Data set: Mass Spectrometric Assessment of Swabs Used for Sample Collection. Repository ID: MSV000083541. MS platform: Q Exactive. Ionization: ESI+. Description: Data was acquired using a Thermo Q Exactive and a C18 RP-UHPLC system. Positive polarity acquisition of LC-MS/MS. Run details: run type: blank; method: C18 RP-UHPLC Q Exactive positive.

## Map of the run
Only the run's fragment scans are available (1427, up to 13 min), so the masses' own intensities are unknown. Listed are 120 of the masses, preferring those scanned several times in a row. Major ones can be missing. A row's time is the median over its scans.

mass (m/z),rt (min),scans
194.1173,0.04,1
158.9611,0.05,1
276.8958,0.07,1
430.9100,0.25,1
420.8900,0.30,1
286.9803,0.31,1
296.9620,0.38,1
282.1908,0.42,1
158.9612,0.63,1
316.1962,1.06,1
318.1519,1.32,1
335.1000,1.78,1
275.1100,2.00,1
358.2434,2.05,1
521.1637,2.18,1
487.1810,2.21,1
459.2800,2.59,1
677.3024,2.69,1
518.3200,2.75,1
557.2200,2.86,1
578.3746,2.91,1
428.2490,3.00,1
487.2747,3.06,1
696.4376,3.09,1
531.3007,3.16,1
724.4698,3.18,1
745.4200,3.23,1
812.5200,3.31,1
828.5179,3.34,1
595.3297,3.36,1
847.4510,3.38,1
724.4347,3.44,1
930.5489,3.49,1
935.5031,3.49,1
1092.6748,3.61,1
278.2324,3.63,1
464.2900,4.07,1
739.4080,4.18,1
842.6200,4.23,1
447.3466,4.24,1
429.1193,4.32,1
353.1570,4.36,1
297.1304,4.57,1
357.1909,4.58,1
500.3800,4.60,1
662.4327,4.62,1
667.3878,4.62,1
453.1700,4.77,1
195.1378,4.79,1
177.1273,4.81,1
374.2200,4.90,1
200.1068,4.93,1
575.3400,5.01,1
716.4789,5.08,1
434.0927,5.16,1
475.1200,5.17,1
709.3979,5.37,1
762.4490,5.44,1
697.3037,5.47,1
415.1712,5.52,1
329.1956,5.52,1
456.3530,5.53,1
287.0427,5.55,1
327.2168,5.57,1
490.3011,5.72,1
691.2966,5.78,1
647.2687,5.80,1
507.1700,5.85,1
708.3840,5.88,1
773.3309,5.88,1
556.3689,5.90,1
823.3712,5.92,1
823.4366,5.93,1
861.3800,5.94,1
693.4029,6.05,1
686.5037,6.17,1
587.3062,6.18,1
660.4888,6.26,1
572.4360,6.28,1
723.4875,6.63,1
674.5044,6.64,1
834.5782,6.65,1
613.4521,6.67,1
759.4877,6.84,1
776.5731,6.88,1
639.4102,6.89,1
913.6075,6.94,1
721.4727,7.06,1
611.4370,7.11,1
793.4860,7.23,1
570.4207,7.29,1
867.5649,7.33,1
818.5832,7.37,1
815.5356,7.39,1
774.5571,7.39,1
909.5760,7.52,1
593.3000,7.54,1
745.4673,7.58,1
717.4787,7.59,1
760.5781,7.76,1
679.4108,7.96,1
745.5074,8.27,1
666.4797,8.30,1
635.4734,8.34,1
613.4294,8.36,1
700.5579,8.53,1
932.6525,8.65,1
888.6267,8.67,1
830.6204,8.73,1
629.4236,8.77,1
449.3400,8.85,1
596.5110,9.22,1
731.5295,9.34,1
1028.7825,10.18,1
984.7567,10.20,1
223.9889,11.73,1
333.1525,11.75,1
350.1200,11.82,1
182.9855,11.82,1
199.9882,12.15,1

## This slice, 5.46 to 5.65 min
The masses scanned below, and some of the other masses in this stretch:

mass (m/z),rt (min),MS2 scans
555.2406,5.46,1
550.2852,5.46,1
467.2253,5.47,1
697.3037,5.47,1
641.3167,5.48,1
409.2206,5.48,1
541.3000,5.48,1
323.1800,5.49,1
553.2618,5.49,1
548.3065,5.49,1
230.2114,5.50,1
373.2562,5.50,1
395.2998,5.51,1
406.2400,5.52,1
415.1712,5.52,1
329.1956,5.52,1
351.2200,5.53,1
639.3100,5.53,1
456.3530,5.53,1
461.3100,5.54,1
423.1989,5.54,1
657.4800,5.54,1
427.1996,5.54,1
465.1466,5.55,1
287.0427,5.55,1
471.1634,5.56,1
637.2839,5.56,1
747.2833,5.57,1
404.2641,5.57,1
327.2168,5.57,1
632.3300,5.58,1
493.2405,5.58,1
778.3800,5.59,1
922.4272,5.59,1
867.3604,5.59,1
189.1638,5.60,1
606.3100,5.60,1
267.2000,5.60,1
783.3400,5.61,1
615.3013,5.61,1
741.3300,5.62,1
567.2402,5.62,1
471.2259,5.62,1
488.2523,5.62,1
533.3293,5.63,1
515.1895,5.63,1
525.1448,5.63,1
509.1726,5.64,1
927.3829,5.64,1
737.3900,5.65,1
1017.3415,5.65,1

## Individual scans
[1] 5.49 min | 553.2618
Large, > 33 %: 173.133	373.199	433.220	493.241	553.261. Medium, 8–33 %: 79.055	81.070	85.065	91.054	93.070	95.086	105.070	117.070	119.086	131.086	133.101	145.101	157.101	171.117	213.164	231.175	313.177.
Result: Assigned product ions: 373.199 C20H30NaO5+, 313.177 C18H26NaO3+, 173.133 C13H17+, 157.101 C12H13+, 145.101 C11H13+, 131.086 C10H11+. Likely formula C26H42O11 ([M+Na]+, ion C26H42NaO11+).

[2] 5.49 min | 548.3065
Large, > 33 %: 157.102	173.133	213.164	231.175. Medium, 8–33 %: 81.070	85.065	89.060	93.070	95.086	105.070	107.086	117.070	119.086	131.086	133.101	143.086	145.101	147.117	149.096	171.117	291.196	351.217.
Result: Elutes with scan 1, and together they fit one molecule, C26H42O11, as [M+Na]+ there and [M+NH4]+ here. That would make the ion C26H46NO11+.

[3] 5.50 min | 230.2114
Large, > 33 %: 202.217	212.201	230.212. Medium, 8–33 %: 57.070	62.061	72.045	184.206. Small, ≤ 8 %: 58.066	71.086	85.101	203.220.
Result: Assigned ions: 212.201 C13H26NO+, 202.217 C12H28NO+, 72.045 C3H6NO+, 57.070 C4H9+. Likely formula C13H27NO2 ([M+H]+, ion C13H28NO2+).

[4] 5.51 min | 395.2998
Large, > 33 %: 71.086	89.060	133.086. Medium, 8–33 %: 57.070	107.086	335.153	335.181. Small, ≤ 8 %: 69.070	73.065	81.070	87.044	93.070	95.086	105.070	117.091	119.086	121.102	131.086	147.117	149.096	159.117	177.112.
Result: Assigned product ions: 149.096 C10H13O+, 121.102 C9H13+, 107.086 C8H11+, 89.060 C4H9O2+, 71.086 C5H11+, 57.070 C4H9+. Likely formula C20H42O7 ([M+H]+, ion C20H43O7+).
Chance of each structure for C20H42O7 [M+H]+: CCCCCCCCOCCOCCOCCOCCOCCOCCO 0.46 | other 0.54

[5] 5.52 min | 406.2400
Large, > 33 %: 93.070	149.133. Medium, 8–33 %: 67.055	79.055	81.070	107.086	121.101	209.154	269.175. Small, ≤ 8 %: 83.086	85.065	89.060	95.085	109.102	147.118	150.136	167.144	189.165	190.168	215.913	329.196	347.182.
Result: Fragments: 149.133 C11H17+, 93.070 C7H9+. Likely formula C19H32O8 ([M+NH4]+, ion C19H36NO8+).

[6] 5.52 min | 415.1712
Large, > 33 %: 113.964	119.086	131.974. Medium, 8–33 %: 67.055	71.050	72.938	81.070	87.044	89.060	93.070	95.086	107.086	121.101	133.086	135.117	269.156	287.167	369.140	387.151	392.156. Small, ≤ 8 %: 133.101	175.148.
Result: Fragments with one fitting formula: 119.086 C9H11+, 95.086 C7H11+, 89.060 C4H9O2+, 87.044 C4H7O2+, 71.050 C4H7O+. Candidate ion formulas, none certain: C19H31N2O4S2+ 0.13. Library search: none.

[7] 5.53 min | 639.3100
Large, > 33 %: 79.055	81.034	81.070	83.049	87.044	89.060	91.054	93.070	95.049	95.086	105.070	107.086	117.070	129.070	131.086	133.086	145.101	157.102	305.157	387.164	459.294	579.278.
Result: Fragments with one fitting formula: 131.086 C10H11+, 93.070 C7H9+, 91.054 C7H7+, 89.060 C4H9O2+, 79.055 C6H7+. No formula scored well. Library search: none.

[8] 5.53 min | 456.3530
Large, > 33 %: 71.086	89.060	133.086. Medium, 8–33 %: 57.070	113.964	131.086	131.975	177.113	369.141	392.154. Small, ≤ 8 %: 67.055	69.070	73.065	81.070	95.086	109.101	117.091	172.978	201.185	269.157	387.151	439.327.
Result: Fragments: 131.086 C10H11+, 89.060 C4H9O2+, 71.086 C5H11+, 57.070 C4H9+. Likely formula C22H46O8 ([M+NH4]+, ion C22H50NO8+).
Chance of each structure for C22H46O8 [M+NH4]+: CCCCCCCCOCCOCCOCCOCCOCCOCCOCCO 0.37 | CCCCC(CC)COCCOCCOCCOCCOCCOCCOCCO 0.04 | other 0.59

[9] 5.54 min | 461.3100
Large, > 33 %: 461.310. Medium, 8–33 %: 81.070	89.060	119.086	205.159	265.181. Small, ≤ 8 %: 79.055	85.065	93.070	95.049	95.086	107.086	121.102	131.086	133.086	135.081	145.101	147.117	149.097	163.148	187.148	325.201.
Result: Comes out with scan 8, and the two masses fit one molecule, C22H46O8, as [M+NH4]+ there and [M+Na]+ here. The ion is then C22H46NaO8+.

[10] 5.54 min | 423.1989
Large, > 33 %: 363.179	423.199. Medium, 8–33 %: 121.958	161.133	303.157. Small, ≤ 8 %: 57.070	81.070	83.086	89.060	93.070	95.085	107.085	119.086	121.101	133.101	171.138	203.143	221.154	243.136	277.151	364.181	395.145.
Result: Fragment formulas: 303.157 C16H24NaO4+, 161.133 C12H17+. Likely formula C20H32O8 ([M+Na]+, ion C20H32NaO8+).

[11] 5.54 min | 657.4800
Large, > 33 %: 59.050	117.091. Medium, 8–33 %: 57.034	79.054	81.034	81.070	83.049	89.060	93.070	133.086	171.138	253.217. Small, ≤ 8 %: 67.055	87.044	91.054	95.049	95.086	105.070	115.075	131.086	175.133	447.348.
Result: Assigned ions: 117.091 C6H13O2+, 59.050 C3H7O+. [M+H]+ of C33H68O12; best candidate, uncertain: PPG (11), CC(O)COC(C)COC(C)COC(C)COC(C)COC(C)COC(C)COC(C)COC(C)COC(C)COC(C)CO.
Chance of each structure for C33H68O12 [M+H]+: PPG (11), CC(O)COC(C)COC(C)COC(C)COC(C)COC(C)COC(C)COC(C)COC(C)COC(C)COC(C)CO 0.65 | other 0.35

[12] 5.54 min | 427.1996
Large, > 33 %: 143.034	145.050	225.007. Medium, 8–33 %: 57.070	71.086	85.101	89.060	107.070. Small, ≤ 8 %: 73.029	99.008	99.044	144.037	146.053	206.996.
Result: Fragments: 225.007 C6H9O7S+, 145.050 C6H9O4+, 143.034 C6H7O4+, 107.070 C4H11O3+, 89.060 C4H9O2+, 71.086 C5H11+. Likely formula C18H34O9S ([M+H]+, ion C18H35O9S+).
Chance of each structure for C18H34O9S [M+H]+: CCCCCCCCCCOCCOCCOC(=O)CC(C(=O)O)S(=O)(=O)O (in silico) 0.09 | CCCCCCCCCCOCCOCCOC(=O)C(CC(=O)O)S(=O)(=O)O (in silico) 0.07 | other 0.84

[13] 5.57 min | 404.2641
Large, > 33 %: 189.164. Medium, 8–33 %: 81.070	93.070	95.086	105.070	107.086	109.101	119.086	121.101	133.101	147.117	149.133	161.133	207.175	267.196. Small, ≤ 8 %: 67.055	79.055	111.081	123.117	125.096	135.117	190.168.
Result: Fragment formulas: 189.164 C14H21+, 95.086 C7H11+. Likely formula C20H34O7 ([M+NH4]+, ion C20H38NO7+).

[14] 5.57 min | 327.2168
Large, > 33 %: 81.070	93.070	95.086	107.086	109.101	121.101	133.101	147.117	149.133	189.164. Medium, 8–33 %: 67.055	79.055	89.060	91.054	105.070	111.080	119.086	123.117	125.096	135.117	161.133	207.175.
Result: Assigned product ions: 189.164 C14H21+, 107.086 C8H11+, 95.086 C7H11+, 81.070 C6H9+. Likely formula C18H30O5 ([M+H]+, ion C18H31O5+).

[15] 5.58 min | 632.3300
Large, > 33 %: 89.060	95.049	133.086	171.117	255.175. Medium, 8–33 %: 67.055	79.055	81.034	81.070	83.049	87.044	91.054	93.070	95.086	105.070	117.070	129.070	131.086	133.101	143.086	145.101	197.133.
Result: Peaks explained: 255.175 C18H23O+, 89.060 C4H9O2+. Likely formula C30H46O13 ([M+NH4]+, ion C30H50NO13+).

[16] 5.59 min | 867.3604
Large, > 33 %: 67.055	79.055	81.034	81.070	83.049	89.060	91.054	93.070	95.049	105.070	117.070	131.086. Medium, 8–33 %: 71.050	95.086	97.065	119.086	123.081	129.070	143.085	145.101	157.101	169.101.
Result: Fragments with one fitting formula: 131.086 C10H11+, 105.070 C8H9+, 93.070 C7H9+, 91.054 C7H7+, 79.055 C6H7+. No formula scored well. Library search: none.

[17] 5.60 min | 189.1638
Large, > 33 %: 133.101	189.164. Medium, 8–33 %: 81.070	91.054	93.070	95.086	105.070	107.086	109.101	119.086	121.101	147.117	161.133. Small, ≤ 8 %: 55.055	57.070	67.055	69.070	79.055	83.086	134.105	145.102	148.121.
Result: Assigned ions: 147.117 C11H15+, 121.101 C9H13+, 119.086 C9H11+, 107.086 C8H11+, 105.070 C8H9+, 95.086 C7H11+. The ion is C14H21+. May be an in-source fragment.

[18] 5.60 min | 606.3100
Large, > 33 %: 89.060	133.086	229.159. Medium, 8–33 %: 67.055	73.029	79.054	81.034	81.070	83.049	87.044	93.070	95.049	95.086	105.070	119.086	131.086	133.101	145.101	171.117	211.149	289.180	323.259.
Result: Peaks explained: 229.159 C16H21O+, 89.060 C4H9O2+, 87.044 C4H7O2+, 79.054 C6H7+. Likely formula C28H44O13 ([M+NH4]+, ion C28H48NO13+).

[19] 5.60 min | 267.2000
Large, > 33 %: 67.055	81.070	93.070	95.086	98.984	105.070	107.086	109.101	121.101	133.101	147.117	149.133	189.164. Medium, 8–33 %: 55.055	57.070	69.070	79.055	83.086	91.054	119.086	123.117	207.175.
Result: Fragments with one fitting formula: 67.055 C5H7+, 57.070 C4H9+, 55.055 C4H7+. No formula scored well. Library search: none.

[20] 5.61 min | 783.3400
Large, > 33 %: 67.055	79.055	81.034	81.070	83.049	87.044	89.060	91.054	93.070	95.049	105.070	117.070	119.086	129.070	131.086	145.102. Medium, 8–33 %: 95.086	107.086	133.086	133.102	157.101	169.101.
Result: Fragments with one fitting formula: 131.086 C10H11+, 105.070 C8H9+, 93.070 C7H9+, 91.054 C7H7+, 79.055 C6H7+. No formula scored well. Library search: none.

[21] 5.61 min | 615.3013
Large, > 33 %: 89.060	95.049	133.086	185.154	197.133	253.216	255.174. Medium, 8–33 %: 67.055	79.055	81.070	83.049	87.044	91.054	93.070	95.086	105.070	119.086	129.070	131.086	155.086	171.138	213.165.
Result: Comes out with scan 15, and together they fit one molecule, C30H46O13, as [M+NH4]+ there and [M+H]+ here. The ion is then C30H47O13+.

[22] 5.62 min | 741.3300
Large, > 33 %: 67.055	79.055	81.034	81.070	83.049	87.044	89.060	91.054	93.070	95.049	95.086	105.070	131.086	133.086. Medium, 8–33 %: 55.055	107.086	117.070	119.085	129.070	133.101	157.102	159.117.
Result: Fragments with one fitting formula: 131.086 C10H11+, 105.070 C8H9+, 91.054 C7H7+, 89.060 C4H9O2+, 79.055 C6H7+. Candidate ion formulas, none certain: C36H53O16+ 0.25; C29H58O19P+ 0.14; C31H53N2O18+ 0.10. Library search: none.

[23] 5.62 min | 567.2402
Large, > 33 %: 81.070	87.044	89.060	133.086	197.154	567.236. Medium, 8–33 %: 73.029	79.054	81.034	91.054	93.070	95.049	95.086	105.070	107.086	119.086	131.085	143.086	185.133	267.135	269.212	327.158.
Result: Peaks explained: 197.154 C12H21O2+, 89.060 C4H9O2+, 87.044 C4H7O2+, 81.070 C6H9+. Ion formula probably C26H40NaO12+.

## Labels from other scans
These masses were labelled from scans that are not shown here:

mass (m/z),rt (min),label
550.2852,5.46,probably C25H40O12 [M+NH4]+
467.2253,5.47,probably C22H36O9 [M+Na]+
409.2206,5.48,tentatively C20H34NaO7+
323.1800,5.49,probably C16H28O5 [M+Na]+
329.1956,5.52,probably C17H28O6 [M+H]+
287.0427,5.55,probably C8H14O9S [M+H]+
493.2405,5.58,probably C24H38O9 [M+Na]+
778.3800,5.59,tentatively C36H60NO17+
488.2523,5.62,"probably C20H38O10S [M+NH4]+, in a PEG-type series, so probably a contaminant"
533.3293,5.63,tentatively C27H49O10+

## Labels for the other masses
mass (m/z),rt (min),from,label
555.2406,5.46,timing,probably [M+Na]+ of the molecule that gives 550.2852 (C25H40O12)
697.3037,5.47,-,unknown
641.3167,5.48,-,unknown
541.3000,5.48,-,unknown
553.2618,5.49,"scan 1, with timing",probably [M+Na]+ of the molecule that gives 548.3065 (C26H42O11)
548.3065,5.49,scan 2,probably C26H42O11 [M+NH4]+
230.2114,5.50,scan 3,probably C13H27NO2 [M+H]+
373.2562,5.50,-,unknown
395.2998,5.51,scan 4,probably C20H42O7 [M+H]+
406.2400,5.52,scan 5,probably C19H32O8 [M+NH4]+
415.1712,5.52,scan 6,unknown
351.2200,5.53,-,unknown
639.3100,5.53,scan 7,unknown
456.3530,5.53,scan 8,probably C22H46O8 [M+NH4]+
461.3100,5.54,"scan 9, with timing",probably [M+Na]+ of the molecule that gives 456.3530 (C22H46O8)
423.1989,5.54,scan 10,probably C20H32O8 [M+Na]+
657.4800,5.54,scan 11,"tentatively PPG (11), C33H68O12 [M+H]+, usually a lab contaminant"
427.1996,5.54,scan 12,"probably C18H34O9S [M+H]+, in a PEG-type series, so probably a contaminant"
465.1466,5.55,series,"likely a PEG-type polymer or detergent, one of a series with steps of C2H4O"
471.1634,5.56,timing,"probably [M+2Na-H]+ of the molecule that gives 427.1996 (C18H34O9S), in a PEG-type series, so probably a contaminant"
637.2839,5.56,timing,probably [M+Na]+ of the molecule that gives 632.3300 (C30H46O13)
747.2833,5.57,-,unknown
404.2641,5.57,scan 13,probably C20H34O7 [M+NH4]+
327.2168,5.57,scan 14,probably C18H30O5 [M+H]+
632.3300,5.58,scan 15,probably C30H46O13 [M+NH4]+
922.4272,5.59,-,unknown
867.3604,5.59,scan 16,unknown
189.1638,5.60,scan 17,C14H21+
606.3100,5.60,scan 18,probably C28H44O13 [M+NH4]+
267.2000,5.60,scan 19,unknown
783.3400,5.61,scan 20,unknown
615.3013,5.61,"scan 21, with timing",probably [M+H]+ of the molecule that gives 632.3300 (C30H46O13)
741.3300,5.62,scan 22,unknown
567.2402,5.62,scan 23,tentatively C26H40NaO12+
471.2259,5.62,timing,"probably [M+H]+ of the molecule that gives 488.2523 (C20H38O10S), in a PEG-type series, so probably a contaminant"
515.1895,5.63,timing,"probably [M+2Na-H]+ of the molecule that gives 488.2523 (C20H38O10S), in a PEG-type series, so probably a contaminant"
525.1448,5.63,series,"likely a PEG-type polymer or detergent, one of a series with steps of C2H4O"
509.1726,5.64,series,"likely a PEG-type polymer or detergent, one of a series with steps of C2H4O"
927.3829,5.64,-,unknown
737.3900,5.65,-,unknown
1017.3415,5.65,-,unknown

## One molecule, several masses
- At 5.46 min, 2 masses probably come from one molecule, C25H40O12: 550.2852 [M+NH4]+ and 555.2406 [M+Na]+.
- At 5.49 min, 2 masses probably come from one molecule, C26H42O11: 548.3065 [M+NH4]+ and 553.2618 [M+Na]+.
- At 5.53 min, 2 masses probably come from one molecule, C22H46O8: 456.3530 [M+NH4]+ and 461.3100 [M+Na]+.
- At 5.54 min, 2 masses probably come from one molecule, C18H34O9S, in a PEG-type series, so probably a contaminant: 427.1996 [M+H]+ and 471.1634 [M+2Na-H]+.
- At 5.58 min, 3 masses probably come from one molecule, C30H46O13: 632.3300 [M+NH4]+, 615.3013 [M+H]+ and 637.2839 [M+Na]+.
- At 5.62 min, 3 masses probably come from one molecule, C20H38O10S, in a PEG-type series, so probably a contaminant: 488.2523 [M+NH4]+, 471.2259 [M+H]+ and 515.1895 [M+2Na-H]+.